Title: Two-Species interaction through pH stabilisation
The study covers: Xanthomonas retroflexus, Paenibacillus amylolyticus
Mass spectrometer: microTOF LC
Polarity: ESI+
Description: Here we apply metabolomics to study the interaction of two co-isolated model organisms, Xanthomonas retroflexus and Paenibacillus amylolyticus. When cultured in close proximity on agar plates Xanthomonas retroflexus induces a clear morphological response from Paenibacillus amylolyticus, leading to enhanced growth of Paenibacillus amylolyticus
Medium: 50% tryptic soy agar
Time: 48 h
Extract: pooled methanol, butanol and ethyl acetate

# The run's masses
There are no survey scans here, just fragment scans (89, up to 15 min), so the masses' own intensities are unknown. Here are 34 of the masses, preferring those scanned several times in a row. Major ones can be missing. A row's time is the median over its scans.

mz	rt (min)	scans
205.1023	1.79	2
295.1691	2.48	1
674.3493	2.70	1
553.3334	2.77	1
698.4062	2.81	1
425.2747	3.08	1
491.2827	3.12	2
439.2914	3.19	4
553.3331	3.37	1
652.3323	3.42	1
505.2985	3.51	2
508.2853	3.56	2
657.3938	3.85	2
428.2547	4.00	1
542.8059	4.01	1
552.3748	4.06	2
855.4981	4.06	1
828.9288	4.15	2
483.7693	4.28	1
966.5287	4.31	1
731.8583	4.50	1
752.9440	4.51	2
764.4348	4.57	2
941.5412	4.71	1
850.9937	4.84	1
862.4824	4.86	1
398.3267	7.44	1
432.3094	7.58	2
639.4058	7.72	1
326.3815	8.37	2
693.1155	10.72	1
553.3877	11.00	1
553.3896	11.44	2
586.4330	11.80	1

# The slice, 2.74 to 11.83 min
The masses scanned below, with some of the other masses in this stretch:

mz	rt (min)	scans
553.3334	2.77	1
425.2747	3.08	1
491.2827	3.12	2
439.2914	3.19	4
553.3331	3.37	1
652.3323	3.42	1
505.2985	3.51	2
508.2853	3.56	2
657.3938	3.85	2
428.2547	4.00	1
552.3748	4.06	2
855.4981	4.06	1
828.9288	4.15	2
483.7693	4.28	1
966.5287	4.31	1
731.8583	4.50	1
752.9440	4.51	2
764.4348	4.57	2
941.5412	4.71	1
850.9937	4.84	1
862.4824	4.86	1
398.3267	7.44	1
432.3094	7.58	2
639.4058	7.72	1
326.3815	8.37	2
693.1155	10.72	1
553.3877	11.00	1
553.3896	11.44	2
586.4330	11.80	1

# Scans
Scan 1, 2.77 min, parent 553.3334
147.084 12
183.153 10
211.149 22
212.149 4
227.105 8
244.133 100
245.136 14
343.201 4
Tentative composition C26H45N6O7+. Confidence 0.54.
Annotated peaks: 211.149 = C16H19+; 244.133 = C15H18NO2+
Possible structures for C26H44N6O7 [M+H]+ (probability): 22% CC(C)CC(N)C(=O)N1CCCC1C(=O)NC(C(=O)N1CCCC1C(=O)NC(CCC(N)=O)C(=O)O)C(C)C; 78% other

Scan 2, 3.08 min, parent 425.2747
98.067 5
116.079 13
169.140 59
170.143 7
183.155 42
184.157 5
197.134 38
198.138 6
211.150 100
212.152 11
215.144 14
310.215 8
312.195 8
Likely formula C21H36N4O5 ([M+H]+, ion C21H37N4O5+). This scan alone may not settle the call. Confidence 0.78.
Annotated peaks: 197.134 = C15H17+; 211.150 = C16H19+; 215.144 = C15H19O+; 310.215 = C16H28N3O3+
Possible structures for C21H36N4O5 [M+H]+ (probability): 10% CC(C)CC(N)C(=O)N1CCCC1C(=O)NC(C(=O)N1CCCC1C(=O)O)C(C)C (in silico); 3% CCC(C)C(N)C(=O)N1CCCC1C(=O)NC(C(=O)N1CCCC1C(=O)O)C(C)C (in silico); 87% other

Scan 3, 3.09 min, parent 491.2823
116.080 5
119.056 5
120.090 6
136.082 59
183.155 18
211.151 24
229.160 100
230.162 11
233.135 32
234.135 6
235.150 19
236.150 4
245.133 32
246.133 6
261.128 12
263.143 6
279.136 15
Tentative composition C25H39N4O6+. This scan alone may not settle the call. Confidence 0.53.
Annotated peaks: 211.151 = C16H19+; 229.160 = C16H21O+; 233.135 = C18H17+; 234.135 = C10H20NO5+; 235.150 = C18H19+; 236.150 = C10H22NO5+; 245.133 = C19H17+; 246.133 = C11H20NO5+; 261.128 = C19H17O+; 279.136 = C14H19N2O4+

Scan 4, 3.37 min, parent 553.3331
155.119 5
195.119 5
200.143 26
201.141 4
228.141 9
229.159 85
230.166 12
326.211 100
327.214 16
[M+H]+ of C26H44N6O7; a weak lead is CCC(C)C(NC(=O)C(N)CC(N)=O)C(=O)N1CCCC1C(=O)N1CCCC1C(=O)NC(CC(C)C)C(=O)O or something close to it. Confidence 0.51. Likely class: Polypeptides.
Annotated peaks: 155.119 = C8H15N2O+; 195.119 = C15H15+; 200.143 = C14H18N+; 201.141 = C13H17N2+; 228.141 = C15H18NO+; 229.159 = C16H21O+; 230.166 = C14H20N3+
Possible structures for C26H44N6O7 [M+H]+ (probability): 8% CCC(C)C(NC(=O)C(N)CC(N)=O)C(=O)N1CCCC1C(=O)N1CCCC1C(=O)NC(CC(C)C)C(=O)O; 7% CC(C)CC(NC(=O)C1CCCN1C(=O)C1CCCN1C(=O)C(NC(=O)C(N)CCC(N)=O)C(C)C)C(=O)O (in silico); 4% CCC(C)C(NC(=O)C1CCCN1C(=O)C1CCCN1C(=O)C(NC(=O)C(N)CC(N)=O)C(C)CC)C(=O)O (in silico); 81% other

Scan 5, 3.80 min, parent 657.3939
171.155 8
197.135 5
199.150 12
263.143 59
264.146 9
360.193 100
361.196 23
Likely CC(C)C(N)C(=O)NC(C(=O)NC(C(=O)N1CCCC1C(=O)N1CCCC1C(=O)NC(Cc1ccccc1)C(=O)O)C(C)C)C(C)C or a close isomer (C34H52N6O7, [M+H]+). Confidence 0.76.
Annotated peaks: 199.150 = C15H19+

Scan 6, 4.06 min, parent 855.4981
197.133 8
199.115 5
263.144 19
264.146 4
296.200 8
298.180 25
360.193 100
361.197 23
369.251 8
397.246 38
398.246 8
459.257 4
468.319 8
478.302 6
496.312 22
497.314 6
[M+H]+ of C43H66N8O10; a weak lead is CC(C)C(NC(=O)C(NC(=O)C1CCCN1C(=O)C(N)C(C)O)C(C)C)C(=O)NC(C(=O)N1CCCC1C(=O)N1CCCC1C(=O)NC(Cc1ccccc1)C(=O)O)C(C)C or something close to it. Confidence 0.60. Likely class: Polypeptides.
Annotated peaks: 197.133 = C15H17+

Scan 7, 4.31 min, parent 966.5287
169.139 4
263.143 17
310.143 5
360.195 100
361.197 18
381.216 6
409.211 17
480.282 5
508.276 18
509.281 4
Tentative composition C48H72N9O12+. This scan alone may not settle the call. Confidence 0.70.

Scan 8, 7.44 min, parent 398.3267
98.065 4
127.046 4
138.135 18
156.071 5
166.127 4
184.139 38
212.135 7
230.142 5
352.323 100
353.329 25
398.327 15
Tentative composition C23H44NO4+. Confidence 0.75.
Annotated peaks: 230.142 = C11H20NO4+; 352.323 = C22H42NO2+ (loss of CH2O2); 398.327 = C23H44NO4+ precursor

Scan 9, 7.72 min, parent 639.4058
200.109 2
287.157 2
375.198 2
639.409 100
Tentative composition C33H60NaO10+. Another ion of the same compound would help confirm this.

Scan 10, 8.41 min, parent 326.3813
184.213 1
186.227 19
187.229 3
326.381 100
Tentative composition C22H48N+. This scan alone may not settle the call.

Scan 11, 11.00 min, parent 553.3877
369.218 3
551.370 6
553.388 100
Reads as siloxane background ion. This scan alone may not settle the call. Confidence 0.93.

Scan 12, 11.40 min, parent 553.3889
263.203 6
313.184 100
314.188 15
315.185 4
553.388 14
Likely formula C30H58O5S ([M+Na]+, ion C30H58NaO5S+). Confidence 0.71.
Possible structures for C30H58O5S [M+Na]+ (probability): 37% Didodecyl 3,3'-sulphinylbispropionate, CCCCCCCCCCCCOC(=O)CC[S+]([O-])CCC(=O)OCCCCCCCCCCCC; 63% other

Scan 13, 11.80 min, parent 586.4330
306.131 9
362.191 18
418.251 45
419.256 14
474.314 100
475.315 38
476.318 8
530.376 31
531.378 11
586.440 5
Likely formula C36H60NO3P ([M+H]+, ion C36H61NO3P+). Confidence 0.83. Likely class: Benzene and substituted derivatives.
Annotated peaks: 362.191 = C20H29NO3P+; 418.251 = C24H37NO3P+; 474.314 = C28H45NO3P+; 530.376 = C32H53NO3P+ (loss of C4H8); 586.440 = C36H61NO3P+ precursor
Possible structures for C36H60NO3P [M+H]+ (probability): 11% CCCCN(CCCC)P(=O)(Oc1ccc(C(C)(C)C)cc1C(C)(C)C)Oc1ccc(C(C)(C)C)cc1C(C)(C)C (in silico); 3% CC(C)(C)c1cc(C(C)(C)C)c(OP(N)(=O)Oc2c(C(C)(C)C)cc(C(C)(C)C)cc2C(C)(C)C)c(C(C)(C)C)c1 (in silico); 86% other

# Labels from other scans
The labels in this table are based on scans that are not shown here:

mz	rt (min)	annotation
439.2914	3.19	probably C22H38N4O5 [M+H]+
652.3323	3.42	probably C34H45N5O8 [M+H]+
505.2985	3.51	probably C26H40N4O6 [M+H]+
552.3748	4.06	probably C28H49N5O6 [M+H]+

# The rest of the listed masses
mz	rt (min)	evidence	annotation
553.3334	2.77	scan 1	tentatively C26H45N6O7+
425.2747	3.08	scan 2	probably C21H36N4O5 [M+H]+
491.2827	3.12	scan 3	tentatively C25H39N4O6+
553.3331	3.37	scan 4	tentatively CCC(C)C(NC(=O)C(N)CC(N)=O)C(=O)N1CCCC1C(=O)N1CCCC1C(=O)NC(CC(C)C)C(=O)O or an isomer, C26H44N6O7 [M+H]+
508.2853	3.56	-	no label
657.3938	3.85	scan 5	likely CC(C)C(N)C(=O)NC(C(=O)NC(C(=O)N1CCCC1C(=O)N1CCCC1C(=O)NC(Cc1ccccc1)C(=O)O)C(C)C)C(C)C or an isomer, C34H52N6O7 [M+H]+
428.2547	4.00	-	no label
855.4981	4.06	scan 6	tentatively CC(C)C(NC(=O)C(NC(=O)C1CCCN1C(=O)C(N)C(C)O)C(C)C)C(=O)NC(C(=O)N1CCCC1C(=O)N1CCCC1C(=O)NC(Cc1ccccc1)C(=O)O)C(C)C or an isomer, C43H66N8O10 [M+H]+
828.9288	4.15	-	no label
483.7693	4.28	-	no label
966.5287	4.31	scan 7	tentatively C48H72N9O12+
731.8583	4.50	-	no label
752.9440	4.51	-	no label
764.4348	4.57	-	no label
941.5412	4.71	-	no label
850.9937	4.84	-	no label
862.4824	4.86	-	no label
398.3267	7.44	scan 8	tentatively C23H44NO4+
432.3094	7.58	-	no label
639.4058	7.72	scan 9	tentatively C33H60NaO10+
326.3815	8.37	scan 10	tentatively C22H48N+
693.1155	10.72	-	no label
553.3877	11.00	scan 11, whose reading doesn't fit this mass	no label
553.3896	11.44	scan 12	probably C30H58O5S [M+Na]+
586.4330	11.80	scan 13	probably C36H60NO3P [M+H]+